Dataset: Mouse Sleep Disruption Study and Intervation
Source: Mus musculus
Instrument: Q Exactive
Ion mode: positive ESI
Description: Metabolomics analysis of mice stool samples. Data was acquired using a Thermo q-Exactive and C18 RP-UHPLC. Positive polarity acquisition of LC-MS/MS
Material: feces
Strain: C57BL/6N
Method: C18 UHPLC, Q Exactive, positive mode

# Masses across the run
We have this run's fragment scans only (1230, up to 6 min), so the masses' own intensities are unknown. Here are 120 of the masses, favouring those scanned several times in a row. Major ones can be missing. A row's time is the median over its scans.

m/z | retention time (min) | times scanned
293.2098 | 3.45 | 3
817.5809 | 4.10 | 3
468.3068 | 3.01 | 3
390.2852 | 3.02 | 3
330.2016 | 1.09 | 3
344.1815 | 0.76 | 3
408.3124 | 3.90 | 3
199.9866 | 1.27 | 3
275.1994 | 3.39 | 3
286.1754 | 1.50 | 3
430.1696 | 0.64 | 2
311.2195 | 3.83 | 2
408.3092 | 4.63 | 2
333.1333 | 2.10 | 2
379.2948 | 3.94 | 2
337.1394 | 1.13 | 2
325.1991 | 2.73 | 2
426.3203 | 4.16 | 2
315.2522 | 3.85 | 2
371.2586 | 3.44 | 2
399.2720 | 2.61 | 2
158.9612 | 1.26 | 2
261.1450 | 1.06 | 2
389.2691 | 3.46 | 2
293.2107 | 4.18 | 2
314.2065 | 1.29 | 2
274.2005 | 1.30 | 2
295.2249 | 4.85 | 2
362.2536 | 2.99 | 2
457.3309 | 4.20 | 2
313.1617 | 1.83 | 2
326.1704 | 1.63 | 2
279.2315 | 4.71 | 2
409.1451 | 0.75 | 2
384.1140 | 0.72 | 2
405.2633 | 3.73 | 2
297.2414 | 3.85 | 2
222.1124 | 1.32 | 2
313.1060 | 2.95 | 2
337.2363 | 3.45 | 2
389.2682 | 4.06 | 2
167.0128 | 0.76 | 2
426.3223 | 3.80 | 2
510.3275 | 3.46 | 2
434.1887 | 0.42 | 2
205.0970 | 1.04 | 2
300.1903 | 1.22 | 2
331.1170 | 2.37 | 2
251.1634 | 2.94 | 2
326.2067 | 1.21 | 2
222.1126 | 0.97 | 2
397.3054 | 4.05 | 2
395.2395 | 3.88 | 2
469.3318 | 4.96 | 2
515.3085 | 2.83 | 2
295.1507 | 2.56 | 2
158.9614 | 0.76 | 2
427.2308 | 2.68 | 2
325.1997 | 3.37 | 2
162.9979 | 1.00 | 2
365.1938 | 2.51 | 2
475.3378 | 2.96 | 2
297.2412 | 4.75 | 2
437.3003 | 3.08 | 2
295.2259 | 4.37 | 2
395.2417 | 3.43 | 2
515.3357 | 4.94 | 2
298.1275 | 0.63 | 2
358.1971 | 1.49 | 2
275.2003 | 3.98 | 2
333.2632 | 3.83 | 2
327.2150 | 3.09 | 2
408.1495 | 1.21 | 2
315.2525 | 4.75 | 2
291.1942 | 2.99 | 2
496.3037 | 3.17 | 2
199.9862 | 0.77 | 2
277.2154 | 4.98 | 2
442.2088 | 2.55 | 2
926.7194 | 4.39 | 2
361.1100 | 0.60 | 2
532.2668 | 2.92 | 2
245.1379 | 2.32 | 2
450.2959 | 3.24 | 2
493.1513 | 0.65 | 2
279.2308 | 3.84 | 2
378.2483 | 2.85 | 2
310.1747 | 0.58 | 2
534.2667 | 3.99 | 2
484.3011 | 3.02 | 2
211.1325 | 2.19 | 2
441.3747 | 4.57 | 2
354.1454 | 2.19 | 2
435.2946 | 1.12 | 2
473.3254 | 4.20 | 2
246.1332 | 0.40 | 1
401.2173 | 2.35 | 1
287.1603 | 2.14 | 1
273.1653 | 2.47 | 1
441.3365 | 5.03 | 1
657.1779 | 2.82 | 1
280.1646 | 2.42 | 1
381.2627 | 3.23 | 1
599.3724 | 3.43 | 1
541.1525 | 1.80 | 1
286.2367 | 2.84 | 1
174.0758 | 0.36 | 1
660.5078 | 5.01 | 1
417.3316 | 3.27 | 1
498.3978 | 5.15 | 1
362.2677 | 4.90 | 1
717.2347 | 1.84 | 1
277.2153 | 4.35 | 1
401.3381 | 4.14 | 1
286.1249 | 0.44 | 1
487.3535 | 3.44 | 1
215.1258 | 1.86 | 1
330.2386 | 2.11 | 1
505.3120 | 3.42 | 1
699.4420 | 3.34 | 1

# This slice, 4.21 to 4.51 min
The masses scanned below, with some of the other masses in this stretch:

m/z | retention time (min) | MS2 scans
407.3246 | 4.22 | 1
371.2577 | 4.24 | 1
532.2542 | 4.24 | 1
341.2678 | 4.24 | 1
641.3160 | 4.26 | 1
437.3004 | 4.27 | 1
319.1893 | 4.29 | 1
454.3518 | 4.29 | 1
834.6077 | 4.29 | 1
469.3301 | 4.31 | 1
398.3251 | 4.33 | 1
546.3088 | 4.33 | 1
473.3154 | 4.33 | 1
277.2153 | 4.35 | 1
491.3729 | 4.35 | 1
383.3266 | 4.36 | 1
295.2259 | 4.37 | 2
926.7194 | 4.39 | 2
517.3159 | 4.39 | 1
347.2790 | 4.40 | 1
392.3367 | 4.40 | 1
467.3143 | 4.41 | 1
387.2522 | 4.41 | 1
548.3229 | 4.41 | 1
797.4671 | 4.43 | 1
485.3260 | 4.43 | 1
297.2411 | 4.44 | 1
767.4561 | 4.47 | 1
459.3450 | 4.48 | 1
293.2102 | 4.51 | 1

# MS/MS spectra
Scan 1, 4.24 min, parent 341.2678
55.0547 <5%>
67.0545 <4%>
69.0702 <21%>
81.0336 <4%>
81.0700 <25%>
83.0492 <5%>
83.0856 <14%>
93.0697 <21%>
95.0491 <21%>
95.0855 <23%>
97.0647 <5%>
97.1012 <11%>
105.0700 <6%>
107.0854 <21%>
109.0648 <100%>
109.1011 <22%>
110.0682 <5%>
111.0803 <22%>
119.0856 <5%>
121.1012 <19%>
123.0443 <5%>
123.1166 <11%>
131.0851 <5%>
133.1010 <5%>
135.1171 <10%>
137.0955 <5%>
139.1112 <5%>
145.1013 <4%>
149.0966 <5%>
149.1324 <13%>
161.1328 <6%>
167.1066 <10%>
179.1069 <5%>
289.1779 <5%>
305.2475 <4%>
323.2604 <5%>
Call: Ion formula C20H37O4+; adduct and structure open. (p = 1.00).
Fragment ions: m/z 305.2475 C20H33O2+ (loss of 2 H2O); m/z 179.1069 C11H15O2+; m/z 167.1066 C10H15O2+; m/z 161.1328 C12H17+; m/z 149.1324 C11H17+; m/z 149.0966 C10H13O+; m/z 145.1013 C11H13+; m/z 139.1112 C9H15O+; m/z 137.0955 C9H13O+; m/z 135.1171 C10H15+; m/z 133.1010 C10H13+; m/z 131.0851 C10H11+; m/z 123.1166 C9H15+; m/z 123.0443 C7H7O2+; m/z 119.0856 C9H11+; m/z 111.0803 C7H11O+; m/z 109.1011 C8H13+; m/z 109.0648 C7H9O+; m/z 107.0854 C8H11+; m/z 105.0700 C8H9+; m/z 97.1012 C7H13+; m/z 97.0647 C6H9O+; m/z 95.0855 C7H11+; m/z 95.0491 C6H7O+; m/z 93.0697 C7H9+; m/z 83.0856 C6H11+; m/z 83.0492 C5H7O+; m/z 81.0700 C6H9+; m/z 81.0336 C5H5O+; m/z 69.0702 C5H9+; m/z 67.0545 C5H7+; m/z 55.0547 C4H7+

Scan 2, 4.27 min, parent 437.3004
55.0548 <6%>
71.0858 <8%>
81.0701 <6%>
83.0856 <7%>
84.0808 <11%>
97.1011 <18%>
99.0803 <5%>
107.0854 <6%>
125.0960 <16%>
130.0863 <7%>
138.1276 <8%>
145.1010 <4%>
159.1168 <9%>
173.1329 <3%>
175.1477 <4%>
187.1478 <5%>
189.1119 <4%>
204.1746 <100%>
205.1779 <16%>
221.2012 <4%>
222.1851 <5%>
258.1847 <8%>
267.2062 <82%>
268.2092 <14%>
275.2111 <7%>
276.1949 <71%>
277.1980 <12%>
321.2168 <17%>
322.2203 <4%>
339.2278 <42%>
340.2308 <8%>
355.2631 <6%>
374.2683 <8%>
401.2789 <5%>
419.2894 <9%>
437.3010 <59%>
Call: Tentative composition C24H41N2O5+. (p = 0.64).
Fragment ions: m/z 437.3010 C24H41N2O5+ (precursor); m/z 419.2894 C24H39N2O4+ (loss of H2O); m/z 401.2789 C24H37N2O3+ (loss of 2 H2O); m/z 374.2683 C23H36NO3+ (loss of CH5NO2); m/z 339.2278 C18H31N2O4+ (loss of C6H10O); m/z 321.2168 C18H29N2O3+; m/z 276.1949 C17H26NO2+; m/z 275.2111 C17H27N2O+; m/z 267.2062 C15H27N2O2+; m/z 258.1847 C17H24NO+; m/z 222.1851 C14H24NO+; m/z 221.2012 C14H25N2+; m/z 204.1746 C14H22N+; m/z 189.1119 C9H17O4+; m/z 187.1478 C14H19+; m/z 175.1477 C13H19+; m/z 159.1168 C12H15+; m/z 138.1276 C9H16N+; m/z 130.0863 C6H12NO2+; m/z 125.0960 C8H13O+; m/z 107.0854 C8H11+; m/z 99.0803 C6H11O+; m/z 97.1011 C7H13+; m/z 84.0808 C5H10N+; m/z 83.0856 C6H11+; m/z 81.0701 C6H9+; m/z 71.0858 C5H11+; m/z 55.0548 C4H7+

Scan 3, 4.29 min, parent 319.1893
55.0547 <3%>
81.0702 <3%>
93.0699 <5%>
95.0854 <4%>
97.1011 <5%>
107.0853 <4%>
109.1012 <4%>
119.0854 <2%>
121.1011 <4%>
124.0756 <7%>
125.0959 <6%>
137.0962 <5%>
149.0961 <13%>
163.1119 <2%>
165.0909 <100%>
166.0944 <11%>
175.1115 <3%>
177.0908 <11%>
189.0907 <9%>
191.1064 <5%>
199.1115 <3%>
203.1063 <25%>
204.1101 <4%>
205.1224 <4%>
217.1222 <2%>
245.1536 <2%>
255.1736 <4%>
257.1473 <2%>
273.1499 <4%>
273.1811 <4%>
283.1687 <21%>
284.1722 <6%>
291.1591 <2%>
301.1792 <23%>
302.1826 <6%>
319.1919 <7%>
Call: Ion formula C19H27O4+; adduct and structure open. (p = 1.00).
Fragment ions: m/z 319.1919 C19H27O4+ (precursor); m/z 301.1792 C19H25O3+ (loss of H2O); m/z 283.1687 C19H23O2+ (loss of 2 H2O); m/z 255.1736 C18H23O+ (loss of CH2O2 + H2O); m/z 203.1063 C13H15O2+; m/z 191.1064 C12H15O2+; m/z 189.0907 C12H13O2+; m/z 177.0908 C11H13O2+; m/z 165.0909 C10H13O2+; m/z 149.0961 C10H13O+; m/z 137.0962 C9H13O+; m/z 125.0959 C8H13O+; m/z 109.1012 C8H13+; m/z 97.1011 C7H13+; m/z 93.0699 C7H9+

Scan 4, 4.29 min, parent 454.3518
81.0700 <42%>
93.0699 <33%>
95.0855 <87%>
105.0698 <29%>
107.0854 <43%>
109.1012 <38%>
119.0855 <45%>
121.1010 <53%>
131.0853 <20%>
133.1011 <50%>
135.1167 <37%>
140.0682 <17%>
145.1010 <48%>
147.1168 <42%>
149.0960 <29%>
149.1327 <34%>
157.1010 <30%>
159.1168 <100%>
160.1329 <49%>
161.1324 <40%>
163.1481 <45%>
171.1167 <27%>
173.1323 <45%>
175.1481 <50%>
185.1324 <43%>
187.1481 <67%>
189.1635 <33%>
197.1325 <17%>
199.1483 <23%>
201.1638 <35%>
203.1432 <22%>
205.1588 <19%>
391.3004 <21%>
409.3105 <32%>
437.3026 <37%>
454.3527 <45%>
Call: Tentative composition C26H48NO5+. (p = 0.88).
Fragment ions: m/z 454.3527 C26H48NO5+ (precursor); m/z 205.1588 C14H21O+; m/z 203.1432 C14H19O+; m/z 201.1638 C15H21+; m/z 199.1483 C15H19+; m/z 197.1325 C15H17+; m/z 189.1635 C14H21+; m/z 187.1481 C14H19+; m/z 185.1324 C14H17+; m/z 175.1481 C13H19+; m/z 173.1323 C13H17+; m/z 171.1167 C13H15+; m/z 163.1481 C12H19+; m/z 161.1324 C12H17+; m/z 160.1329 C8H18NO2+; m/z 159.1168 C12H15+; m/z 157.1010 C12H13+; m/z 149.1327 C11H17+; m/z 149.0960 C10H13O+; m/z 147.1168 C11H15+; m/z 145.1010 C11H13+; m/z 135.1167 C10H15+; m/z 133.1011 C10H13+; m/z 131.0853 C10H11+; m/z 119.0855 C9H11+; m/z 109.1012 C8H13+; m/z 107.0854 C8H11+; m/z 105.0698 C8H9+; m/z 95.0855 C7H11+; m/z 93.0699 C7H9+; m/z 81.0700 C6H9+

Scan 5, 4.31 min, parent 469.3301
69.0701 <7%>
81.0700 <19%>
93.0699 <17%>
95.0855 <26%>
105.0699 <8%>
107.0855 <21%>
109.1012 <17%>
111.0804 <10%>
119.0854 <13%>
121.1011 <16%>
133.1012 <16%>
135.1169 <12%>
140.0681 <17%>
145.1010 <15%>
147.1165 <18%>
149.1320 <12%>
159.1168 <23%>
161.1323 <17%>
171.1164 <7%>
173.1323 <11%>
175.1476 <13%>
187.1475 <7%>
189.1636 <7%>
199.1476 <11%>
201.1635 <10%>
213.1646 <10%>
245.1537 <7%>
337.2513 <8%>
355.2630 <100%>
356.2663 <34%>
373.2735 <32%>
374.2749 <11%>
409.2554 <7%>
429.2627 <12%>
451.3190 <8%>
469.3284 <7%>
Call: Ion formula C30H45O4+; adduct and structure open. This scan alone may not settle the call. (p = 0.98).
Fragment ions: m/z 469.3284 C30H45O4+ (precursor); m/z 451.3190 C30H43O3+ (loss of H2O); m/z 373.2735 C24H37O3+ (loss of C6H8O); m/z 355.2630 C24H35O2+; m/z 337.2513 C24H33O+; m/z 245.1537 C16H21O2+; m/z 213.1646 C16H21+; m/z 201.1635 C15H21+; m/z 199.1476 C15H19+; m/z 189.1636 C14H21+; m/z 187.1475 C14H19+; m/z 175.1476 C13H19+; m/z 173.1323 C13H17+; m/z 171.1164 C13H15+; m/z 161.1323 C12H17+; m/z 159.1168 C12H15+; m/z 149.1320 C11H17+; m/z 147.1165 C11H15+; m/z 145.1010 C11H13+; m/z 135.1169 C10H15+; m/z 133.1012 C10H13+; m/z 119.0854 C9H11+; m/z 111.0804 C7H11O+; m/z 109.1012 C8H13+; m/z 107.0855 C8H11+; m/z 105.0699 C8H9+; m/z 95.0855 C7H11+; m/z 93.0699 C7H9+; m/z 81.0700 C6H9+; m/z 69.0701 C5H9+

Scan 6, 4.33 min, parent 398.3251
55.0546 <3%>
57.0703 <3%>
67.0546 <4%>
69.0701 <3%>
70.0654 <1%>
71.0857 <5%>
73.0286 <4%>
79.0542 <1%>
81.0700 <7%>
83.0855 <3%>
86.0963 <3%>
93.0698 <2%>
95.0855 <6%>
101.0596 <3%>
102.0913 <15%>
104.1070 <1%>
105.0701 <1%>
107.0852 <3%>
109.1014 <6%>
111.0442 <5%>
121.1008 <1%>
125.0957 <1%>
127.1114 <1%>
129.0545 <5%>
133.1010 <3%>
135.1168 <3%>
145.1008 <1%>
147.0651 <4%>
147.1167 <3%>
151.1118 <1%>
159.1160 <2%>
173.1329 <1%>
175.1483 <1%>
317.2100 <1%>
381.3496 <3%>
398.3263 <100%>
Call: Ion formula C23H44NO4+; adduct and structure open. (p = 0.97).
Fragment ions: m/z 398.3263 C23H44NO4+ (precursor); m/z 175.1483 C13H19+; m/z 173.1329 C13H17+; m/z 159.1160 C12H15+; m/z 151.1118 C10H15O+; m/z 147.1167 C11H15+; m/z 147.0651 C6H11O4+; m/z 145.1008 C11H13+; m/z 135.1168 C10H15+; m/z 133.1010 C10H13+; m/z 129.0545 C6H9O3+; m/z 127.1114 C8H15O+; m/z 125.0957 C8H13O+; m/z 111.0442 C6H7O2+; m/z 109.1014 C8H13+; m/z 107.0852 C8H11+; m/z 105.0701 C8H9+; m/z 104.1070 C5H14NO+; m/z 102.0913 C5H12NO+; m/z 101.0596 C5H9O2+; m/z 95.0855 C7H11+; m/z 93.0698 C7H9+; m/z 86.0963 C5H12N+; m/z 83.0855 C6H11+; m/z 81.0700 C6H9+; m/z 79.0542 C6H7+; m/z 73.0286 C3H5O2+; m/z 71.0857 C5H11+; m/z 70.0654 C4H8N+; m/z 69.0701 C5H9+; m/z 67.0546 C5H7+; m/z 57.0703 C4H9+; m/z 55.0546 C4H7+

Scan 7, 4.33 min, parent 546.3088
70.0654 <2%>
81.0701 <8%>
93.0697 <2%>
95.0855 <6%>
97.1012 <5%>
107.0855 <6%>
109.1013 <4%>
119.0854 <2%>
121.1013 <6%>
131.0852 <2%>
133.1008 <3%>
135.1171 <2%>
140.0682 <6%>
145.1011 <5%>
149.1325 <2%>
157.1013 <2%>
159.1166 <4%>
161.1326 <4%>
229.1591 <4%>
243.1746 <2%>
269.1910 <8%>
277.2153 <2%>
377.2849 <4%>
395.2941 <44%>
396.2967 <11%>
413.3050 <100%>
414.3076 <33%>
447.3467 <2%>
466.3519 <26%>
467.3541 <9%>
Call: Tentative composition C27H48NO8S+. This scan alone may not settle the call.

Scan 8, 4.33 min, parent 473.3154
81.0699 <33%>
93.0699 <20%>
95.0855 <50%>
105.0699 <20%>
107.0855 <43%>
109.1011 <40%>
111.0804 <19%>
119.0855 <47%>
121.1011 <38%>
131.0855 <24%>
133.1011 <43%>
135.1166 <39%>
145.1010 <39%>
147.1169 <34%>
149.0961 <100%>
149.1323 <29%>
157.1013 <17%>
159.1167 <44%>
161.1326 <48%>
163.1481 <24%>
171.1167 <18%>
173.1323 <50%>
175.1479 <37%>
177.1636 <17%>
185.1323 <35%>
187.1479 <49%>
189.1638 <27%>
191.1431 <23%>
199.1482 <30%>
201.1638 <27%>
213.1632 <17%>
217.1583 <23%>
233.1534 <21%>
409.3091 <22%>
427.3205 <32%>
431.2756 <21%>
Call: Candidate ion formulas, none certain: C31H41N2O2+ 0.67. If right, neutral C31H40N2O2, [M+H]+. Assuming C31H41N2O2+: fragment formulas: 233.1534 C15H21O2+, 217.1583 C15H21O+, 213.1632 C16H21+, 201.1638 C15H21+, 199.1482 C15H19+, 191.1431 C13H19O+, 189.1638 C14H21+, 187.1479 C14H19+, 185.1323 C14H17+, 177.1636 C13H21+, 175.1479 C13H19+, 173.1323 C13H17+, 171.1167 C13H15+, 163.1481 C12H19+, 161.1326 C12H17+, 159.1167 C12H15+, 157.1013 C12H13+, 149.1323 C11H17+, 149.0961 C10H13O+, 147.1169 C11H15+, 145.1010 C11H13+, 135.1166 C10H15+, 133.1011 C10H13+, 131.0855 C10H11+, 119.0855 C9H11+, 111.0804 C7H11O+, 109.1011 C8H13+, 107.0855 C8H11+, 105.0699 C8H9+, 95.0855 C7H11+, 93.0699 C7H9+, 81.0699 C6H9+.

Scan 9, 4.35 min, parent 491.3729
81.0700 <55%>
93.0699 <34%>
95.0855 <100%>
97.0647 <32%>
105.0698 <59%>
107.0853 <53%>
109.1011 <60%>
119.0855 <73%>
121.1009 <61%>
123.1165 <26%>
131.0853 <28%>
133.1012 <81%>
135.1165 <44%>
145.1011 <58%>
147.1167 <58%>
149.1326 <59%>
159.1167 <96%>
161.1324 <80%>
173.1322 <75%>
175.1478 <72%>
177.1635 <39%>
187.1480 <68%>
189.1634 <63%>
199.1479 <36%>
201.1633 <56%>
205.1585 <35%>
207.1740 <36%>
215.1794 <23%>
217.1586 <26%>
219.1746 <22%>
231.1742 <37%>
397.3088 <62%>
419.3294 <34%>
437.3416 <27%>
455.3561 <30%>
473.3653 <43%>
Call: Ion formula C30H51O5+; adduct and structure open. (p = 1.00). Likely class: Prenol lipids.
Fragment ions: m/z 437.3416 C30H45O2+ (loss of 3 H2O); m/z 419.3294 C30H43O+; m/z 397.3088 C27H41O2+; m/z 231.1742 C16H23O+; m/z 219.1746 C15H23O+; m/z 217.1586 C15H21O+; m/z 215.1794 C16H23+; m/z 207.1740 C14H23O+; m/z 205.1585 C14H21O+; m/z 201.1633 C15H21+; m/z 199.1479 C15H19+; m/z 189.1634 C14H21+; m/z 187.1480 C14H19+; m/z 177.1635 C13H21+; m/z 175.1478 C13H19+; m/z 173.1322 C13H17+; m/z 161.1324 C12H17+; m/z 159.1167 C12H15+; m/z 149.1326 C11H17+; m/z 147.1167 C11H15+; m/z 145.1011 C11H13+; m/z 135.1165 C10H15+; m/z 133.1012 C10H13+; m/z 131.0853 C10H11+; m/z 123.1165 C9H15+; m/z 119.0855 C9H11+; m/z 109.1011 C8H13+; m/z 107.0853 C8H11+; m/z 105.0698 C8H9+; m/z 97.0647 C6H9O+; m/z 95.0855 C7H11+; m/z 93.0699 C7H9+; m/z 81.0700 C6H9+

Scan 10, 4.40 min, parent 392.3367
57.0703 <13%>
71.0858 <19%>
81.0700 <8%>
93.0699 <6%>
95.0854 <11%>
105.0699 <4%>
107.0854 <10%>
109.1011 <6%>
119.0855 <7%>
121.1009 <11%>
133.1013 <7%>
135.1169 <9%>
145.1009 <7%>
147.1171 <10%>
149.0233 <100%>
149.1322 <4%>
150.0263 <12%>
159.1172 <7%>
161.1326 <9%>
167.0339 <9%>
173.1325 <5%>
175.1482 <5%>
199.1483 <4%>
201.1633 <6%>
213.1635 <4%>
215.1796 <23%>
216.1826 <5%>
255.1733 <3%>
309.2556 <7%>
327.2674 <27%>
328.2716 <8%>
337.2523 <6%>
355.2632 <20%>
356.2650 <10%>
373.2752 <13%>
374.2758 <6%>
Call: Low-mass fragments fit 161.1326 C12H17+, 159.1172 C12H15+, 147.1171 C11H15+, 145.1009 C11H13+, 135.1169 C10H15+, 133.1013 C10H13+, 119.0855 C9H11+, 109.1011 C8H13+, 107.0854 C8H11+, 95.0854 C7H11+, 93.0699 C7H9+, 81.0700 C6H9+, 71.0858 C5H11+, 57.0703 C4H9+.

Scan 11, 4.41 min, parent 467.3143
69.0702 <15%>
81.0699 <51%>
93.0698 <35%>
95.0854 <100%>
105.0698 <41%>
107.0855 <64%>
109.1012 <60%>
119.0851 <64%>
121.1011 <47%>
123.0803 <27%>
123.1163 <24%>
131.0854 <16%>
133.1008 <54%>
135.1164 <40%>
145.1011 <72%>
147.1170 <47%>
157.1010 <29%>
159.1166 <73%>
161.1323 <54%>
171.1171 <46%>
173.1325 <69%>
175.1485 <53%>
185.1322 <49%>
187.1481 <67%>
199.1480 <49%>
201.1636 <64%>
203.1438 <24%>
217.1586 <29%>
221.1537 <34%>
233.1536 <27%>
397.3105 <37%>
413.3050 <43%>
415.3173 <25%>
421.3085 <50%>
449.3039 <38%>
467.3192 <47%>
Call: Ion formula C30H43O4+; adduct and structure open. (p = 1.00). Likely class: Prenol lipids.
Fragment ions: m/z 467.3192 C30H43O4+ (precursor); m/z 449.3039 C30H41O3+ (loss of H2O); m/z 421.3085 C29H41O2+ (loss of CH2O2); m/z 413.3050 C27H41O3+ (loss of C3H2O); m/z 397.3105 C27H41O2+ (loss of C3H2O2); m/z 233.1536 C15H21O2+; m/z 221.1537 C14H21O2+; m/z 217.1586 C15H21O+; m/z 203.1438 C14H19O+; m/z 201.1636 C15H21+; m/z 199.1480 C15H19+; m/z 187.1481 C14H19+; m/z 185.1322 C14H17+; m/z 175.1485 C13H19+; m/z 173.1325 C13H17+; m/z 171.1171 C13H15+; m/z 161.1323 C12H17+; m/z 159.1166 C12H15+; m/z 157.1010 C12H13+; m/z 147.1170 C11H15+; m/z 145.1011 C11H13+; m/z 135.1164 C10H15+; m/z 133.1008 C10H13+; m/z 131.0854 C10H11+; m/z 123.1163 C9H15+; m/z 123.0803 C8H11O+; m/z 119.0851 C9H11+; m/z 109.1012 C8H13+; m/z 107.0855 C8H11+; m/z 105.0698 C8H9+; m/z 95.0854 C7H11+; m/z 93.0698 C7H9+; m/z 81.0699 C6H9+; m/z 69.0702 C5H9+

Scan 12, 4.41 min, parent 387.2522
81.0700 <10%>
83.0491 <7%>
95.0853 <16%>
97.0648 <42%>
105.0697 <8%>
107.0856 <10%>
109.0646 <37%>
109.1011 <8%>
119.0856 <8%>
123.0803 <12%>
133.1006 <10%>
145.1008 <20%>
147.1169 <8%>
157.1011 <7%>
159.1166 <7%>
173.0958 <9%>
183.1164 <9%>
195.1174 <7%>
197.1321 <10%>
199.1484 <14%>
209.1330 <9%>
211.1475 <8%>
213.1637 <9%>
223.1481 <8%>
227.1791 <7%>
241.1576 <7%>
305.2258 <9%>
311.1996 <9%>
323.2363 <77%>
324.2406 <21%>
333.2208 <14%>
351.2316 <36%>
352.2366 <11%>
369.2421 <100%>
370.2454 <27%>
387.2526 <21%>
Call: [M+H]+ of C24H34O4; a weak lead is 3,12-Dioxochol-4-en-24-oic Acid, CC(CCC(=O)O)C1CCC2C3CCC4=CC(=O)CCC4(C)C3CC(=O)C12C or something close to it. (p = 0.50). Likely class: Steroids and steroid derivatives.
Fragment ions: m/z 387.2526 C24H35O4+ (precursor); m/z 369.2421 C24H33O3+ (loss of H2O); m/z 351.2316 C24H31O2+ (loss of 2 H2O); m/z 333.2208 C24H29O+ (loss of 3 H2O); m/z 323.2363 C23H31O+ (loss of CH2O2 + H2O); m/z 311.1996 C21H27O2+ (loss of C3H8O2); m/z 305.2258 C23H29+; m/z 241.1576 C17H21O+; m/z 227.1791 C17H23+; m/z 223.1481 C17H19+; m/z 213.1637 C16H21+; m/z 211.1475 C16H19+; m/z 209.1330 C16H17+; m/z 199.1484 C15H19+; m/z 197.1321 C15H17+; m/z 195.1174 C15H15+; m/z 183.1164 C14H15+; m/z 173.0958 C12H13O+; m/z 159.1166 C12H15+; m/z 157.1011 C12H13+; m/z 147.1169 C11H15+; m/z 145.1008 C11H13+; m/z 133.1006 C10H13+; m/z 123.0803 C8H11O+; m/z 119.0856 C9H11+; m/z 109.1011 C8H13+; m/z 109.0646 C7H9O+; m/z 107.0856 C8H11+; m/z 105.0697 C8H9+; m/z 97.0648 C6H9O+; m/z 95.0853 C7H11+; m/z 83.0491 C5H7O+; m/z 81.0700 C6H9+
Ranked candidates for C24H34O4 [M+H]+: 3,12-Dioxochol-4-en-24-oic Acid, CC(CCC(=O)O)C1CCC2C3CCC4=CC(=O)CCC4(C)C3CC(=O)C12C, p=0.40; CC12CCC(=O)C=C1CCC1C2CCC2(C)C1C1CCC1C2(O)CCC(=O)O, p=0.03; other, p=0.57

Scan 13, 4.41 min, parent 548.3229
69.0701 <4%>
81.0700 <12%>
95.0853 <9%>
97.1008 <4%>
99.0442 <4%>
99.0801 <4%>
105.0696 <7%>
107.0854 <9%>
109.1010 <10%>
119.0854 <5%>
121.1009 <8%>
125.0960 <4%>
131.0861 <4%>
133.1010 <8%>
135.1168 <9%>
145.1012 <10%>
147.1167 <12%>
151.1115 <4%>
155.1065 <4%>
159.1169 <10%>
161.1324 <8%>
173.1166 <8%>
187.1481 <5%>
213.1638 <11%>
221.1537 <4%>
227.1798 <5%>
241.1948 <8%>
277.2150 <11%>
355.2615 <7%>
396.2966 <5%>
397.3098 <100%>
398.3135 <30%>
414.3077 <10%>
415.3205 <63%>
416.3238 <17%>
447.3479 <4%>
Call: Ion C27H50NO8S+, likely [M+NH4]+ of C27H46O8S; structure open.

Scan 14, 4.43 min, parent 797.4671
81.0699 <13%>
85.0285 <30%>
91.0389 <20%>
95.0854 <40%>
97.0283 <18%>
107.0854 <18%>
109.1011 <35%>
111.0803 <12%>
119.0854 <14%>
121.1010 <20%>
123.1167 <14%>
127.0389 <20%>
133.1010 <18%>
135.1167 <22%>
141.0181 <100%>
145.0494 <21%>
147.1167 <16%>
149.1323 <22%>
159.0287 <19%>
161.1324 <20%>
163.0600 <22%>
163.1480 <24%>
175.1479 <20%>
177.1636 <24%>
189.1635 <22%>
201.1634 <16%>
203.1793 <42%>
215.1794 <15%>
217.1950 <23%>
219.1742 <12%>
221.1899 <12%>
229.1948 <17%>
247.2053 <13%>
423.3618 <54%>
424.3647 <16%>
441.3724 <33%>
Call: [M+H]+ of C42H68O14; a weak lead is Soyasaponin III, CC1(C)CC(O)C2(C)CCC3(C)C(=CCC4C5(C)CCC(OC6OC(C(=O)O)C(O)C(O)C6OC6OC(CO)C(O)C(O)C6O)C(C)(CO)C5CCC43C)C2C1 or something close to it. (p = 0.52).
Fragment ions: m/z 441.3724 C30H49O2+; m/z 423.3618 C30H47O+; m/z 247.2053 C17H27O+; m/z 229.1948 C17H25+; m/z 221.1899 C15H25O+; m/z 219.1742 C15H23O+; m/z 217.1950 C16H25+; m/z 215.1794 C16H23+; m/z 203.1793 C15H23+; m/z 201.1634 C15H21+; m/z 189.1635 C14H21+; m/z 177.1636 C13H21+; m/z 175.1479 C13H19+; m/z 163.1480 C12H19+; m/z 163.0600 C6H11O5+; m/z 161.1324 C12H17+; m/z 159.0287 C6H7O5+; m/z 149.1323 C11H17+; m/z 147.1167 C11H15+; m/z 145.0494 C6H9O4+; m/z 141.0181 C6H5O4+; m/z 135.1167 C10H15+; m/z 133.1010 C10H13+; m/z 127.0389 C6H7O3+; m/z 123.1167 C9H15+; m/z 119.0854 C9H11+; m/z 111.0803 C7H11O+; m/z 109.1011 C8H13+; m/z 107.0854 C8H11+; m/z 97.0283 C5H5O2+; m/z 95.0854 C7H11+; m/z 91.0389 C3H7O3+; m/z 85.0285 C4H5O2+; m/z 81.0699 C6H9+
Ranked candidates for C42H68O14 [M+H]+: Soyasaponin III, CC1(C)CC(O)C2(C)CCC3(C)C(=CCC4C5(C)CCC(OC6OC(C(=O)O)C(O)C(O)C6OC6OC(CO)C(O)C(O)C6O)C(C)(CO)C5CCC43C)C2C1, p=0.29; other, p=0.71

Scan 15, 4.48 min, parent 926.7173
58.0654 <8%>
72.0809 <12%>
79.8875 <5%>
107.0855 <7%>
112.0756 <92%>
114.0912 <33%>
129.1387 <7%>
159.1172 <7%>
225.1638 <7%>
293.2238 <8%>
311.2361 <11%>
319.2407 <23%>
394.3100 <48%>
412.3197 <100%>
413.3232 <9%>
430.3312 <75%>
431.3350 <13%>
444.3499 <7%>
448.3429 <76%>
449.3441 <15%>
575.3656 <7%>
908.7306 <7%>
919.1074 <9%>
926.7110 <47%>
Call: Tentative composition C55H96N3O8+. (p = 0.56).
Fragment ions: m/z 926.7110 C55H96N3O8+ (precursor); m/z 575.3656 C32H51N2O7+; m/z 448.3429 C27H46NO4+; m/z 430.3312 C27H44NO3+; m/z 412.3197 C27H42NO2+; m/z 394.3100 C27H40NO+; m/z 319.2407 C24H31+; m/z 311.2361 C22H31O+; m/z 293.2238 C17H29N2O2+; m/z 225.1638 C17H21+; m/z 159.1172 C12H15+; m/z 129.1387 C7H17N2+; m/z 114.0912 C6H12NO+; m/z 112.0756 C6H10NO+; m/z 107.0855 C8H11+; m/z 72.0809 C4H10N+; m/z 58.0654 C3H8N+
Ranked candidates for C55H95N3O8 [M+H]+: CC(CCC(=O)NCCCCNCCCNC(=O)CCC(C)C1CCC2C3C(O)CC4CC(O)CCC4(C)C3CC(O)C12C)C1CCC2C3C(O)CC4CC(O)CCC4(C)C3CC(O)C12C, p=0.45; other, p=0.55

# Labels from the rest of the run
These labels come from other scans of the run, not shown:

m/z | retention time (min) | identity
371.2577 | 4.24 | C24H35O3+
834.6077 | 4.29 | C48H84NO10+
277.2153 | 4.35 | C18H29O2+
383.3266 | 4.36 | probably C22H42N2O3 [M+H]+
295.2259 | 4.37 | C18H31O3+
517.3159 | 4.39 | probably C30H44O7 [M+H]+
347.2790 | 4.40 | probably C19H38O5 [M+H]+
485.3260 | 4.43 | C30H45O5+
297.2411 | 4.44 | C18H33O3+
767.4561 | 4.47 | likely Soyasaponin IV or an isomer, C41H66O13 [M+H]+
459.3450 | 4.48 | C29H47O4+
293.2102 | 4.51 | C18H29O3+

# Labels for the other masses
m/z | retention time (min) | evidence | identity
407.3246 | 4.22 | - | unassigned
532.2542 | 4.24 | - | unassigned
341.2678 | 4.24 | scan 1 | C20H37O4+
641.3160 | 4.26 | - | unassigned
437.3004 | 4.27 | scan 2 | tentatively C24H41N2O5+
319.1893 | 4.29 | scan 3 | C19H27O4+
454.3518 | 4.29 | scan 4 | tentatively C26H48NO5+
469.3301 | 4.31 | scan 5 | probably C30H45O4+
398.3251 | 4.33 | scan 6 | C23H44NO4+
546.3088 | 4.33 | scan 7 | tentatively C27H48NO8S+
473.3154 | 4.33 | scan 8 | unassigned
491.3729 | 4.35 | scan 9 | C30H51O5+
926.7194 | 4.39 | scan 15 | tentatively C55H96N3O8+
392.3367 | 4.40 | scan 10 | unassigned
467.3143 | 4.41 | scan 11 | C30H43O4+
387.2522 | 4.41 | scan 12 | tentatively 3,12-Dioxochol-4-en-24-oic Acid or an isomer, C24H34O4 [M+H]+
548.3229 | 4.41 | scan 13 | probably C27H46O8S [M+NH4]+
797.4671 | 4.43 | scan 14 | tentatively Soyasaponin III or an isomer, C42H68O14 [M+H]+